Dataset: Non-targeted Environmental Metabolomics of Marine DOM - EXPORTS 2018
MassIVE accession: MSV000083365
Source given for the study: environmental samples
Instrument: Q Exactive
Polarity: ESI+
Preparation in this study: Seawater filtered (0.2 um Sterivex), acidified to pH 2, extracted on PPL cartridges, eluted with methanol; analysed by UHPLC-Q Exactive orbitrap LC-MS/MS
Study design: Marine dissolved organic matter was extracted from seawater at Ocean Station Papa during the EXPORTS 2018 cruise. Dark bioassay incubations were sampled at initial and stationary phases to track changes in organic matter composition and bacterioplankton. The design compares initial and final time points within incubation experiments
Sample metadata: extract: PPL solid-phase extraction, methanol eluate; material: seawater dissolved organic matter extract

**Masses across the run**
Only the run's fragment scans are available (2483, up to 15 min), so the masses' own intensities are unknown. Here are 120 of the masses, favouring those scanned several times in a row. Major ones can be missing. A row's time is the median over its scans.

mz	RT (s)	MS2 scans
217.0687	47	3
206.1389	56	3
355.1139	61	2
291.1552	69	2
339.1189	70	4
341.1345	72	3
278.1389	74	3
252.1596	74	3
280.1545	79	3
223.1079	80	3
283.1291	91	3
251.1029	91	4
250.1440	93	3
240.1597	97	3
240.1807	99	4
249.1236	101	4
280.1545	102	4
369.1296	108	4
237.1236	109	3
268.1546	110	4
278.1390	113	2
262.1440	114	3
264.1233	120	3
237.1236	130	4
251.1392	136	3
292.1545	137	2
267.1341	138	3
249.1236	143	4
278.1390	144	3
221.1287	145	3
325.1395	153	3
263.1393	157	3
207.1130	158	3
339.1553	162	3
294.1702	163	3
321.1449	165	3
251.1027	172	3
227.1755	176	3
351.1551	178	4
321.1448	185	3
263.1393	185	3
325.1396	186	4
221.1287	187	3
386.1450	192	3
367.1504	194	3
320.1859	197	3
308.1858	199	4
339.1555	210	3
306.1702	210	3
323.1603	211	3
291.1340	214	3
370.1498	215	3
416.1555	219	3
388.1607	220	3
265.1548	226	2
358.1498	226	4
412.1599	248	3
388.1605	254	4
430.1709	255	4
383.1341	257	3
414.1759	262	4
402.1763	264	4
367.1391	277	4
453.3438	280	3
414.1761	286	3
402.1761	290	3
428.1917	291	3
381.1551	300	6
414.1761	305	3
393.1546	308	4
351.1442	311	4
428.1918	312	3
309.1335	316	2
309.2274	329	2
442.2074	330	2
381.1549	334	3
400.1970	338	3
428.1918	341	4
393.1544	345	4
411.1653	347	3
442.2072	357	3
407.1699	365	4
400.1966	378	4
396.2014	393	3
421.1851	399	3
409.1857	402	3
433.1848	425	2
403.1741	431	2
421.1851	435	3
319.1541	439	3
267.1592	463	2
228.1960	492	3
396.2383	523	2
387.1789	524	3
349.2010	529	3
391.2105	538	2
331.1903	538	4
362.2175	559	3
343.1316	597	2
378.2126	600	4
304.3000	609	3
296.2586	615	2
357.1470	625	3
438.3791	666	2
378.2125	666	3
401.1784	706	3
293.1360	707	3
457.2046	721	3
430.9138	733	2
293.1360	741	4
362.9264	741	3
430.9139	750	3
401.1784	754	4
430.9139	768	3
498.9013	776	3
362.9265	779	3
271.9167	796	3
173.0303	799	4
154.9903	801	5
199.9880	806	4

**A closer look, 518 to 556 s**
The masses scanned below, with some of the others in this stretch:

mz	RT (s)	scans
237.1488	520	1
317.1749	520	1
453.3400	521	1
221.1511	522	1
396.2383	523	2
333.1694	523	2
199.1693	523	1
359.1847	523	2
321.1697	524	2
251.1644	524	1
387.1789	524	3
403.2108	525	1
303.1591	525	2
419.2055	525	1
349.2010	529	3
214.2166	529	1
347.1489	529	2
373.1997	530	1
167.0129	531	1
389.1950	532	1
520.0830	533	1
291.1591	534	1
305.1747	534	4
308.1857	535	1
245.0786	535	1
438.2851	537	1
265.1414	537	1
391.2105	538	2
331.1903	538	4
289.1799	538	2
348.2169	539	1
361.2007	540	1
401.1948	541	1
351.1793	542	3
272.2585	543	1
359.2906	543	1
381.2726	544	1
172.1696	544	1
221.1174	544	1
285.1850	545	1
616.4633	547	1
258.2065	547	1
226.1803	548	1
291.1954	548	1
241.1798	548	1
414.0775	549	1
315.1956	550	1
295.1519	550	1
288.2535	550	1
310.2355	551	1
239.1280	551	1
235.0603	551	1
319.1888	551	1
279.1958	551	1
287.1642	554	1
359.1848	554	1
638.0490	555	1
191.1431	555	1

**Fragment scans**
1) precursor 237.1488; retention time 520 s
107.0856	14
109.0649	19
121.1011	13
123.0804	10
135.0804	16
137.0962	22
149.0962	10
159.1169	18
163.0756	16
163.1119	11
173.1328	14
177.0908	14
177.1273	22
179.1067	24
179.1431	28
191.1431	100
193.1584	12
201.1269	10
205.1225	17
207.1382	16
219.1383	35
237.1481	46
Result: Ion C14H21O3+, likely [M+H]+ of C14H20O3; structure open. Estimated probability 0.94.
Peak assignments:
  107.0856 C8H11+ (C6H10O3 lost)
  109.0649 C7H9O+ (C7H12O2 lost)
  121.1011 C9H13+ (C5H8O3 lost)
  135.0804 C9H11O+ (C5H10O2 lost)
  137.0962 C9H13O+ (C5H8O2 lost)
  149.0962 C10H13O+ (C4H8O2 lost)
  159.1169 C12H15+ (C2H6O3 lost)
  163.0756 C10H11O2+ (C4H10O lost)
  163.1119 C11H15O+ (C3H6O2 lost)
  173.1328 C13H17+ (CH2O2 + H2O lost)
  177.0908 C11H13O2+ (C3H8O lost)
  177.1273 C12H17O+ (C2H4O2 lost)
  179.1067 C11H15O2+ (C3H6O lost)
  179.1431 C12H19O+ (C2H2O2 lost)
  191.1431 C13H19O+ (CH2O2 lost)
  193.1584 C13H21O+ (CO2 lost)
  201.1269 C14H17O+ (2 H2O lost)
  205.1225 C13H17O2+ (CH4O lost)
  207.1382 C13H19O2+ (CH2O lost)
  219.1383 C14H19O2+ (H2O lost)
  237.1481 C14H21O3+ precursor

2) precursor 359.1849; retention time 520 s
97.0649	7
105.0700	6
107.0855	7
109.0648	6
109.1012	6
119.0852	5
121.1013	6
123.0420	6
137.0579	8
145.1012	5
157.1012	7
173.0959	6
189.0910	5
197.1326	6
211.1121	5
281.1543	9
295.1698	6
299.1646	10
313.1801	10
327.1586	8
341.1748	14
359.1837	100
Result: Composition C21H27O5+; not identified further. Estimated probability 0.99.
Peak assignments:
  97.0649 C6H9O+
  105.0700 C8H9+
  107.0855 C8H11+
  109.0648 C7H9O+
  109.1012 C8H13+
  119.0852 C9H11+
  121.1013 C9H13+
  145.1012 C11H13+
  157.1012 C12H13+
  173.0959 C12H13O+ (C9H14O4 lost)
  189.0910 C12H13O2+ (C9H14O3 lost)
  197.1326 C15H17+ (C6H10O5 lost)
  211.1121 C15H15O+ (C6H12O4 lost)
  281.1543 C19H21O2+ (C2H6O3 lost)
  295.1698 C20H23O2+ (CH2O2 + H2O lost)
  299.1646 C19H23O3+ (C2H4O2 lost)
  313.1801 C20H25O3+ (CH2O2 lost)
  327.1586 C20H23O4+ (CH4O lost)
  341.1748 C21H25O4+ (H2O lost)
  359.1837 C21H27O5+ precursor

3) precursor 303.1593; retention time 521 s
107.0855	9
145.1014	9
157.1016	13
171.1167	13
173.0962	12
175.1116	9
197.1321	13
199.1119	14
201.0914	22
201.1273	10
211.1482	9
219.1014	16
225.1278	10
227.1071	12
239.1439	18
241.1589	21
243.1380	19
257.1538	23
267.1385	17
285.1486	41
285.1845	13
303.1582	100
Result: Composition C18H23O4+; not identified further. Estimated probability 1.00.
Peak assignments:
  107.0855 C8H11+ (C10H12O4 lost)
  145.1014 C11H13+ (C7H10O4 lost)
  157.1016 C12H13+ (C6H10O4 lost)
  171.1167 C13H15+ (C5H8O4 lost)
  173.0962 C12H13O+ (C6H10O3 lost)
  175.1116 C12H15O+ (C6H8O3 lost)
  197.1321 C15H17+ (C3H6O4 lost)
  199.1119 C14H15O+ (C4H8O3 lost)
  201.0914 C13H13O2+ (C5H10O2 lost)
  201.1273 C14H17O+ (C4H6O3 lost)
  211.1482 C16H19+ (C2H4O4 lost)
  219.1014 C13H15O3+ (C5H8O lost)
  225.1278 C16H17O+ (C2H6O3 lost)
  227.1071 C15H15O2+ (C3H8O2 lost)
  239.1439 C17H19O+ (CH2O2 + H2O lost)
  241.1589 C17H21O+ (CH2O3 lost)
  243.1380 C16H19O2+ (C2H4O2 lost)
  257.1538 C17H21O2+ (CH2O2 lost)
  267.1385 C18H19O2+ (2 H2O lost)
  285.1486 C18H21O3+ (H2O lost)
  303.1582 C18H23O4+ precursor

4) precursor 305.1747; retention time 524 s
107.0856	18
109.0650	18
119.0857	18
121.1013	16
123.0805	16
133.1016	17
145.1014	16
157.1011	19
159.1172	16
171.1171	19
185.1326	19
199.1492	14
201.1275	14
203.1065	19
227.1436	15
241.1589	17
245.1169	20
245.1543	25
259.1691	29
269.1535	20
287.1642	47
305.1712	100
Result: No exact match. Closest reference: parthenolide, C=C1C(=O)OC2C1CCC(C)=CCCC1(C)OC21 ([M+H]+ 249.1485), shifted by +56.0262 (+C3H4O). Likely C18H24O4, observed as [M+H]+. Treat the relationship as a lead only.
Peak assignments:
  107.0856 C8H11+ (C10H14O4 lost)
  109.0650 C7H9O+ (C11H16O3 lost)
  119.0857 C9H11+ (C9H14O4 lost)
  121.1013 C9H13+ (C9H12O4 lost)
  133.1016 C10H13+ (C8H12O4 lost)
  145.1014 C11H13+ (C7H12O4 lost)
  157.1011 C12H13+ (C6H12O4 lost)
  159.1172 C12H15+ (C6H10O4 lost)
  171.1171 C13H15+ (C5H10O4 lost)
  185.1326 C14H17+ (C4H8O4 lost)
  201.1275 C14H17O+ (C4H8O3 lost)
  203.1065 C13H15O2+ (C5H10O2 lost)
  227.1436 C16H19O+ (C2H6O3 lost)
  241.1589 C17H21O+ (CH2O2 + H2O lost)
  245.1169 C15H17O3+ (C3H8O lost)
  245.1543 C16H21O2+ (C2H4O2 lost)
  259.1691 C17H23O2+ (CH2O2 lost)
  269.1535 C18H21O2+ (2 H2O lost)
  287.1642 C18H23O3+ (H2O lost)

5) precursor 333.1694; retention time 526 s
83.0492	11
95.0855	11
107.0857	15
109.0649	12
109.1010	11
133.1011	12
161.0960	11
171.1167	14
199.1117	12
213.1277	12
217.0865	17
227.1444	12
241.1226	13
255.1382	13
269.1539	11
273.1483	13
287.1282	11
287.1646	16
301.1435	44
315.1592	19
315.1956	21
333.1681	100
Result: Composition C19H25O5+; not identified further. Estimated probability 0.97.
Peak assignments:
  83.0492 C5H7O+
  95.0855 C7H11+
  107.0857 C8H11+
  109.0649 C7H9O+
  109.1010 C8H13+
  133.1011 C10H13+
  161.0960 C11H13O+ (C8H12O4 lost)
  171.1167 C13H15+ (C6H10O5 lost)
  199.1117 C14H15O+ (C5H10O4 lost)
  213.1277 C15H17O+ (C4H8O4 lost)
  217.0865 C13H13O3+ (C6H12O2 lost)
  241.1226 C16H17O2+ (C3H8O3 lost)
  255.1382 C17H19O2+ (C2H6O3 lost)
  269.1539 C18H21O2+ (CH2O2 + H2O lost)
  273.1483 C17H21O3+ (C2H4O2 lost)
  287.1282 C17H19O4+ (C2H6O lost)
  287.1646 C18H23O3+ (CH2O2 lost)
  301.1435 C18H21O4+ (CH4O lost)
  315.1592 C19H23O4+ (H2O lost)
  333.1681 C19H25O5+ precursor

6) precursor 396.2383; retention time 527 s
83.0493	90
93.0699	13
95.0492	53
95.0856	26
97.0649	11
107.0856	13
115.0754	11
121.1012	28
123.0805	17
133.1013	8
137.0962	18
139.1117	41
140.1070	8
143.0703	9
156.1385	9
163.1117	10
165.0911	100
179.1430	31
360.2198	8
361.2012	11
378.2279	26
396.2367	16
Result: Composition C21H34NO6+; not identified further. Estimated probability 1.00.
Peak assignments:
  83.0493 C5H7O+
  93.0699 C7H9+
  95.0492 C6H7O+
  95.0856 C7H11+
  97.0649 C6H9O+
  107.0856 C8H11+
  115.0754 C6H11O2+
  121.1012 C9H13+
  133.1013 C10H13+
  137.0962 C9H13O+
  139.1117 C9H15O+
  140.1070 C8H14NO+
  143.0703 C7H11O3+
  156.1385 C9H18NO+
  163.1117 C11H15O+
  165.0911 C10H13O2+
  179.1430 C12H19O+
  361.2012 C21H29O5+ (H2O + NH3 lost)
  378.2279 C21H32NO5+ (H2O lost)
  396.2367 C21H34NO6+ precursor

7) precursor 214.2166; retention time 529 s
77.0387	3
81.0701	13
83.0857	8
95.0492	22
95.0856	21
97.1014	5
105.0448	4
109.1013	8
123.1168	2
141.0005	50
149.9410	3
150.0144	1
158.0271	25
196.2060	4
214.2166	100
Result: Composition C13H28NO+; not identified further.

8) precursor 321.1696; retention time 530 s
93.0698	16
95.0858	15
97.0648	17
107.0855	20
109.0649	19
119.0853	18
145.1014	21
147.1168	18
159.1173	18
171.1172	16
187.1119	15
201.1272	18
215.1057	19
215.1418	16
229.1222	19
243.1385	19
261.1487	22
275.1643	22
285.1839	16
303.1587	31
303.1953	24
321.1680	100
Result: Ion C18H25O5+, likely [M+H]+ of C18H24O5; structure open. Estimated probability 0.88.
Peak assignments:
  93.0698 C7H9+
  95.0858 C7H11+
  97.0648 C6H9O+
  107.0855 C8H11+
  109.0649 C7H9O+
  119.0853 C9H11+
  145.1014 C11H13+ (C7H12O5 lost)
  147.1168 C11H15+ (C7H10O5 lost)
  159.1173 C12H15+ (C6H10O5 lost)
  171.1172 C13H15+ (C5H10O5 lost)
  187.1119 C13H15O+ (C5H10O4 lost)
  201.1272 C14H17O+ (C4H8O4 lost)
  229.1222 C15H17O2+ (C3H8O3 lost)
  243.1385 C16H19O2+ (C2H6O3 lost)
  261.1487 C16H21O3+ (C2H4O2 lost)
  275.1643 C17H23O3+ (CH2O2 lost)
  303.1587 C18H23O4+ (H2O lost)
  321.1680 C18H25O5+ precursor

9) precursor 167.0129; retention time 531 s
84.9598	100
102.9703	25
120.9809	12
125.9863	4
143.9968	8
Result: Likely inorganic or metal-containing ion. Estimated probability 0.80.

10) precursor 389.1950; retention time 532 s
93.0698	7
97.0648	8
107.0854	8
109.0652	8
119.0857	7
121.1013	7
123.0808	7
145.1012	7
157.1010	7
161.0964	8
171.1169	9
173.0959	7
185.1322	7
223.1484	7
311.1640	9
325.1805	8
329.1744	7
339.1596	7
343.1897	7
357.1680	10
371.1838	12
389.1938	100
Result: Ion formula probably C22H29O6+. A better scan would help confirm this. Estimated probability 0.80.
Peak assignments:
  93.0698 C7H9+
  97.0648 C6H9O+
  107.0854 C8H11+
  109.0652 C7H9O+
  119.0857 C9H11+
  121.1013 C9H13+
  145.1012 C11H13+
  157.1010 C12H13+
  161.0964 C11H13O+
  171.1169 C13H15+
  173.0959 C12H13O+
  185.1322 C14H17+
  223.1484 C17H19+ (C5H10O6 lost)
  311.1640 C20H23O3+ (C2H6O3 lost)
  325.1805 C21H25O3+ (CH2O2 + H2O lost)
  329.1744 C20H25O4+ (C2H4O2 lost)
  339.1596 C21H23O4+
  343.1897 C21H27O4+ (CH2O2 lost)
  389.1938 C22H29O6+ precursor

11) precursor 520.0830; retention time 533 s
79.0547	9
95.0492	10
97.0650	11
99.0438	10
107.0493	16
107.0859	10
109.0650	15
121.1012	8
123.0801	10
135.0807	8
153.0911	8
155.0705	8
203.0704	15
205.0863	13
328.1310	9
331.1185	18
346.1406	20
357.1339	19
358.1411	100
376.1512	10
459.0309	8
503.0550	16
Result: Fragments with one fitting formula: 155.0705 C8H11O3+, 153.0911 C9H13O2+, 135.0807 C9H11O+, 121.1012 C9H13+, 109.0650 C7H9O+, 107.0859 C8H11+, 107.0493 C7H7O+, 99.0438 C5H7O2+, 97.0650 C6H9O+, 95.0492 C6H7O+, 79.0547 C6H7+.

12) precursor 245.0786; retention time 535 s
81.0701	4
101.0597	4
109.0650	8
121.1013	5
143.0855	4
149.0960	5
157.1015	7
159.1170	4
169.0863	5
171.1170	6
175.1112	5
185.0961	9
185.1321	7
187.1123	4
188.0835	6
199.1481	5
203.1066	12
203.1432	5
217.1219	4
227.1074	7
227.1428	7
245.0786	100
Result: Ion formula probably C12H14NaO4+. Estimated probability 0.85.
Peak assignments:
  81.0701 C6H9+ (C6H5NaO4 lost)
  101.0597 C5H9O2+ (C7H5NaO2 lost)
  109.0650 C7H9O+ (C5H5NaO3 lost)
  121.1013 C9H13+ (C3HNaO4 lost)
  143.0855 C11H11+ (CH3NaO4 lost)
  149.0960 C10H13O+ (C2HNaO3 lost)
  169.0863 C9H13O3+ (C3HNaO lost)
  188.0835 C12H12O2+•
  245.0786 C12H14NaO4+ precursor

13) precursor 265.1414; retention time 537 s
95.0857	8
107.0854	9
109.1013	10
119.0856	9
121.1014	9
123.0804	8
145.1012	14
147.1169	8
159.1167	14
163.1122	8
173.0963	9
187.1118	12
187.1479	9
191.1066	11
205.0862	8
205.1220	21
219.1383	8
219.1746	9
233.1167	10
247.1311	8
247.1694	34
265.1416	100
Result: Ion formula probably C13H22NaO4+. Estimated probability 0.68.
Peak assignments:
  95.0857 C7H11+ (C6H11NaO4 lost)
  107.0854 C8H11+ (C5H11NaO4 lost)
  109.1013 C8H13+ (C5H9NaO4 lost)
  119.0856 C9H11+
  121.1014 C9H13+ (C4H9NaO4 lost)
  145.1012 C11H13+
  147.1169 C11H15+
  159.1167 C12H15+
  163.1122 C11H15O+
  173.0963 C12H13O+
  187.1118 C13H15O+
  191.1066 C12H15O2+
  205.1220 C13H17O2+
  247.1311 C13H20NaO3+ (H2O lost)
  265.1416 C13H22NaO4+ precursor

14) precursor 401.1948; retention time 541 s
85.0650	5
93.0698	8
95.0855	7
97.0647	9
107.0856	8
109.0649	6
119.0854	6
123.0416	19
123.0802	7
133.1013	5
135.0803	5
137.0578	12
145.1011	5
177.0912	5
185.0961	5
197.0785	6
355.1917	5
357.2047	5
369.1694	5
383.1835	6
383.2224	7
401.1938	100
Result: Ion C21H30NaO6+, likely [M+Na]+ of C21H30O6; structure open. Estimated probability 0.78.
Peak assignments:
  85.0650 C5H9O+
  93.0698 C7H9+
  95.0855 C7H11+
  97.0647 C6H9O+
  107.0856 C8H11+
  109.0649 C7H9O+
  119.0854 C9H11+
  123.0416 C5H8NaO2+
  133.1013 C10H13+
  135.0803 C9H11O+
  137.0578 C6H10NaO2+
  145.1011 C11H13+
  177.0912 C11H13O2+
  185.0961 C13H13O+
  197.0785 C8H14NaO4+
  357.2047 C20H30NaO4+ (CO2 lost)
  383.1835 C21H28NaO5+ (H2O lost)
  401.1938 C21H30NaO6+ precursor

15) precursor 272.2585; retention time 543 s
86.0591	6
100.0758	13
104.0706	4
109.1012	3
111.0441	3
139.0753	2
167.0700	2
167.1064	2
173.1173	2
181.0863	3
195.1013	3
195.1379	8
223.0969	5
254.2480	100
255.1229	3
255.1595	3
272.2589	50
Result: Ion formula probably C16H34NO2+. A better scan would help confirm this. Estimated probability 0.80.
Peak assignments:
  100.0758 C5H10NO+ (C11H24O lost)
  104.0706 C4H10NO2+ (C12H24 lost)
  254.2480 C16H32NO+ (H2O lost)
  272.2589 C16H34NO2+ precursor

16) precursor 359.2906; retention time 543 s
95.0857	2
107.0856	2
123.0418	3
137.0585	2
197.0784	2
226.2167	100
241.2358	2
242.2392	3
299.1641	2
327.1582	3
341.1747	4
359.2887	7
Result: Ion C19H39N2O4+, likely [M+H]+ of C19H38N2O4; structure open. Estimated probability 0.82.
Possible structures for C19H38N2O4 [M+H]+ (probability):
  CCCCCCCCCCCC(=O)NCCN(CCO)CCC(=O)O, p=0.19
  CCCCCCCCCCCC(=O)NCCN(CCO)C(C)C(=O)O, p=0.06
  other, p=0.75
Peak assignments:
  226.2167 C14H28NO+ (C5H11NO3 lost)
  359.2887 C19H39N2O4+ precursor

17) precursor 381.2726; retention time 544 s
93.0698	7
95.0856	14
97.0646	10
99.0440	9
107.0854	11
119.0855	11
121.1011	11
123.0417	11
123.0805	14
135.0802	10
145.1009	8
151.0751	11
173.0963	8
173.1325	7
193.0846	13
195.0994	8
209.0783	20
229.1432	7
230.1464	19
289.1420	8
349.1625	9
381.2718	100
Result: Appears at about the same time as scan 16, and the two masses fit one molecule, C19H38N2O4, as [M+H]+ there and [M+Na]+ here. So this ion is probably C19H38N2NaO4+.
Peak assignments:
  93.0698 C7H9+
  95.0856 C7H11+
  97.0646 C6H9O+
  99.0440 C5H7O2+
  107.0854 C8H11+
  119.0855 C9H11+
  121.1011 C9H13+
  123.0417 C5H8NaO2+
  135.0802 C9H11O+
  145.1009 C11H13+
  151.0751 C9H11O2+
  173.0963 C12H13O+
  173.1325 C13H17+
  193.0846 C9H14NaO3+ (C10H24N2O lost)
  195.0994 C9H16NaO3+ (C10H22N2O lost)
  209.0783 C9H14NaO4+ (C10H24N2 lost)
  229.1432 C12H21O4+ (C7H17N2Na lost)
  381.2718 C19H38N2NaO4+ precursor

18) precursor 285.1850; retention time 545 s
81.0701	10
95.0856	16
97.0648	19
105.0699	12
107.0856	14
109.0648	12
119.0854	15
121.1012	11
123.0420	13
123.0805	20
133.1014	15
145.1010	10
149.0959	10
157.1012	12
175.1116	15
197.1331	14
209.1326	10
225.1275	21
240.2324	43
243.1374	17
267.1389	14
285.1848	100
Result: Composition C19H25O2+; not identified further. Estimated probability 1.00.
Peak assignments:
  81.0701 C6H9+
  95.0856 C7H11+ (C12H14O2 lost)
  97.0648 C6H9O+ (C13H16O lost)
  105.0699 C8H9+ (C11H16O2 lost)
  107.0856 C8H11+ (C11H14O2 lost)
  109.0648 C7H9O+ (C12H16O lost)
  119.0854 C9H11+ (C10H14O2 lost)
  121.1012 C9H13+ (C10H12O2 lost)
  133.1014 C10H13+ (C9H12O2 lost)
  145.1010 C11H13+ (C8H12O2 lost)
  149.0959 C10H13O+ (C9H12O lost)
  157.1012 C12H13+ (C7H12O2 lost)
  175.1116 C12H15O+ (C7H10O lost)
  197.1331 C15H17+ (C4H8O2 lost)
  209.1326 C16H17+ (C3H8O2 lost)
  225.1275 C16H17O+ (C3H8O lost)
  243.1374 C16H19O2+ (C3H6 lost)
  285.1848 C19H25O2+ precursor

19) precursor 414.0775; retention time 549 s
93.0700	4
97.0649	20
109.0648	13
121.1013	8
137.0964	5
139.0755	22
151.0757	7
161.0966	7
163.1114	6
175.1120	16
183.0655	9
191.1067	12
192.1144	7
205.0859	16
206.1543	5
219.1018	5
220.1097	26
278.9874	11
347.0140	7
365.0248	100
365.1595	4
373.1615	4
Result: Fragments with one fitting formula: 163.1114 C11H15O+, 151.0757 C9H11O2+, 139.0755 C8H11O2+, 137.0964 C9H13O+, 121.1013 C9H13+, 109.0648 C7H9O+, 97.0649 C6H9O+. Tentative formulas, best first: C18H21ClNO6S+ 0.12.

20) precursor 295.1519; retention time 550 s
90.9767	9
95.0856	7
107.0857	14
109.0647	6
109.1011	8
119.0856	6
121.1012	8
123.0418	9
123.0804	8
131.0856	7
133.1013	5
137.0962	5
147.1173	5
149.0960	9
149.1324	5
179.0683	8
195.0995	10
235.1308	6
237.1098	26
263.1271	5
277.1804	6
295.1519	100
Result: Ion C14H24NaO5+, likely [M+Na]+ of C14H24O5; structure open. A better scan would help confirm this. Estimated probability 0.71.
Peak assignments:
  95.0856 C7H11+
  107.0857 C8H11+ (C6H13NaO5 lost)
  109.0647 C7H9O+ (C7H15NaO4 lost)
  109.1011 C8H13+ (C6H11NaO5 lost)
  119.0856 C9H11+
  121.1012 C9H13+ (C5H11NaO5 lost)
  123.0418 C5H8NaO2+ (C9H16O3 lost)
  131.0856 C10H11+
  133.1013 C10H13+
  137.0962 C9H13O+ (C5H11NaO4 lost)
  147.1173 C11H15+
  149.0960 C10H13O+
  149.1324 C11H17+ (C3H7NaO5 lost)
  179.0683 C8H12NaO3+ (C6H12O2 lost)
  195.0995 C9H16NaO3+ (C5H8O2 lost)
  235.1308 C12H20NaO3+ (C2H4O2 lost)
  237.1098 C11H18NaO4+ (C3H6O lost)
  295.1519 C14H24NaO5+ precursor

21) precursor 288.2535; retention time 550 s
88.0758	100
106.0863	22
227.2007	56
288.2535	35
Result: Putatively Lauryl diethanolamide (C16H33NO3, [M+H]+): CCCCCCCCCCCC(=O)N(CCO)CCO Chain, branch and double-bond positions are not determined.
Peak assignments:
  88.0758 C4H10NO+
  106.0863 C4H12NO2+ (C12H22O lost)
  227.2007 C14H27O2+ (C2H7NO lost)
  288.2535 C16H34NO3+ precursor

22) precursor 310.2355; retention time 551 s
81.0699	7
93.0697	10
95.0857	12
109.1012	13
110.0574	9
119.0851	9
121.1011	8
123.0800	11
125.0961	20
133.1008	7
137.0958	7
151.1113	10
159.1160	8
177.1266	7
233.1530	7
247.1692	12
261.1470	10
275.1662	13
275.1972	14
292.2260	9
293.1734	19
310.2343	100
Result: Elutes with scan 21, and together they fit one molecule, C16H33NO3, as [M+H]+ there and [M+Na]+ here. Tentatively Lauryl diethanolamide, CCCCCCCCCCCC(=O)N(CCO)CCO or a related isomer (C16H33NO3, [M+Na]+). Another ion of the same compound would help confirm this. Estimated probability 0.51.
Peak assignments:
  81.0699 C6H9+
  93.0697 C7H9+
  95.0857 C7H11+
  109.1012 C8H13+
  110.0574 C4H9NNaO+
  119.0851 C9H11+
  121.1011 C9H13+
  125.0961 C8H13O+
  133.1008 C10H13+
  137.0958 C9H13O+
  151.1113 C10H15O+
  159.1160 C12H15+
  310.2343 C16H33NNaO3+ precursor

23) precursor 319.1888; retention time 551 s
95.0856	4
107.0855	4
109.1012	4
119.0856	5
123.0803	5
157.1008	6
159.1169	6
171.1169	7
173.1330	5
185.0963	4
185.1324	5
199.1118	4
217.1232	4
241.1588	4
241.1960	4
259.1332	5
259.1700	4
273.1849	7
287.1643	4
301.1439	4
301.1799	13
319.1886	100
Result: Ion C17H28NaO4+, likely [M+Na]+ of C17H28O4; structure open. Another ion of the same compound would help confirm this. Estimated probability 0.83.
Peak assignments:
  95.0856 C7H11+
  107.0855 C8H11+
  109.1012 C8H13+
  119.0856 C9H11+
  157.1008 C12H13+
  159.1169 C12H15+
  171.1169 C13H15+
  173.1330 C13H17+
  185.1324 C14H17+
  199.1118 C14H15O+
  217.1232 C14H17O2+
  241.1588 C17H21O+
  259.1700 C17H23O2+
  319.1886 C17H28NaO4+ precursor

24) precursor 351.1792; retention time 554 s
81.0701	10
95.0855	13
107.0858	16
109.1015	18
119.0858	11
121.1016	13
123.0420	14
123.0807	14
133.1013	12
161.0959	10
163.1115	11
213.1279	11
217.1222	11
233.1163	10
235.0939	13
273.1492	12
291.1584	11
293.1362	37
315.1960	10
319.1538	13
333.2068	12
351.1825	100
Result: Mass differences fit CH4O to 319.1538, C2H4O2 to 291.1584. Fragments with one fitting formula: 163.1115 C11H15O+, 133.1013 C10H13+, 121.1016 C9H13+, 119.0858 C9H11+, 109.1015 C8H13+, 107.0858 C8H11+, 95.0855 C7H11+, 81.0701 C6H9+.

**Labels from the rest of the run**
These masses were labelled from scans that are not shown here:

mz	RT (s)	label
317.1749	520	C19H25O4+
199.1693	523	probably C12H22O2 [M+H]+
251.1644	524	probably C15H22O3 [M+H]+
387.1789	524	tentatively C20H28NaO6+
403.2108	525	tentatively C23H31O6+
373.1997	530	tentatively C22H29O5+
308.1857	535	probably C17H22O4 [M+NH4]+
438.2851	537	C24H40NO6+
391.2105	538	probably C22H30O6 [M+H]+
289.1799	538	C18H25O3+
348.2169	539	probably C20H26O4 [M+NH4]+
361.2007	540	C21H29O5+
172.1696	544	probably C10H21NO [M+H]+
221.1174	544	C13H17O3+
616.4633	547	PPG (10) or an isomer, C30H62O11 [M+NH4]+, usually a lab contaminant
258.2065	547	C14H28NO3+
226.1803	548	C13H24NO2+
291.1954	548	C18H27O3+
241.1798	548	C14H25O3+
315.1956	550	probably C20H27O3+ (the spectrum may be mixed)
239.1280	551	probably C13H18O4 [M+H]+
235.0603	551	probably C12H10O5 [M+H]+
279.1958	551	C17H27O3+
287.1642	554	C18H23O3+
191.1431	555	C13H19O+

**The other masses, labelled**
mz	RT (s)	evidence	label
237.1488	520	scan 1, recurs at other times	probably C14H20O3 [M+H]+ (perhaps background, or a peak's tail)
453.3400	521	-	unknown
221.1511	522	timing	probably [M+Na]+ of the molecule that gives 199.1693 (C12H22O2)
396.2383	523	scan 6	C21H34NO6+
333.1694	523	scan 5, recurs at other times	C19H25O5+ (perhaps background, or a peak's tail)
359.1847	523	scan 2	C21H27O5+
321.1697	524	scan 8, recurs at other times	probably C18H24O5 [M+H]+ (perhaps background, or a peak's tail)
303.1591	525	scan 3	C18H23O4+
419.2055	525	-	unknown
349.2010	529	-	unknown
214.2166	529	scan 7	probably C13H28NO+
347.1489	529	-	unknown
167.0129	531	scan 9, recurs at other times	probably an inorganic or metal-containing ion (perhaps background, or a peak's tail)
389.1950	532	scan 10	tentatively C22H29O6+
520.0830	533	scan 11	unknown
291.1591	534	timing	probably [M+H]+ of the molecule that gives 308.1857 (C17H22O4)
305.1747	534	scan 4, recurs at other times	probably C18H24O4 [M+H]+ (perhaps background, or a peak's tail)
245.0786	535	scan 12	tentatively C12H14NaO4+
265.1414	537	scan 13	tentatively C13H22NaO4+
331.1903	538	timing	probably [M+H]+ of the molecule that gives 348.2169 (C20H26O4)
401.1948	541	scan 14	probably C21H30O6 [M+Na]+
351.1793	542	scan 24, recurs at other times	unknown (perhaps background, or a peak's tail)
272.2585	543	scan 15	tentatively C16H34NO2+
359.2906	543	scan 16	probably C19H38N2O4 [M+H]+
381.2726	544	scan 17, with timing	probably [M+Na]+ of the molecule that gives 359.2906 (C19H38N2O4)
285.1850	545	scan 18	C19H25O2+
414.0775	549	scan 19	unknown
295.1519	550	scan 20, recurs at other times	probably C14H24O5 [M+Na]+ (perhaps background, or a peak's tail)
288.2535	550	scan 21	putatively Lauryl diethanolamide or an isomer, C16H33NO3 [M+H]+, usually a lab contaminant
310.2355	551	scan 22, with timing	probably [M+Na]+ of the molecule that gives 288.2535 (putatively Lauryl diethanolamide or an isomer), usually a lab contaminant
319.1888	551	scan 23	probably C17H28O4 [M+Na]+
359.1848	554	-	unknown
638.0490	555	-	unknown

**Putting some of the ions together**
- At 523 s, 2 masses probably come from one molecule, C12H22O2: 199.1693 [M+H]+ and 221.1511 [M+Na]+.
- At 535 s, 2 masses probably come from one molecule, C17H22O4: 308.1857 [M+NH4]+ and 291.1591 [M+H]+.
- At 539 s, 2 masses probably come from one molecule, C20H26O4: 348.2169 [M+NH4]+ and 331.1903 [M+H]+.
- At 543 s, 2 masses probably come from one molecule, C19H38N2O4: 359.2906 [M+H]+ and 381.2726 [M+Na]+.
- At 550 s, 2 masses probably come from one molecule, putatively Lauryl diethanolamide or an isomer (C16H33NO3), usually a lab contaminant: 288.2535 [M+H]+ and 310.2355 [M+Na]+.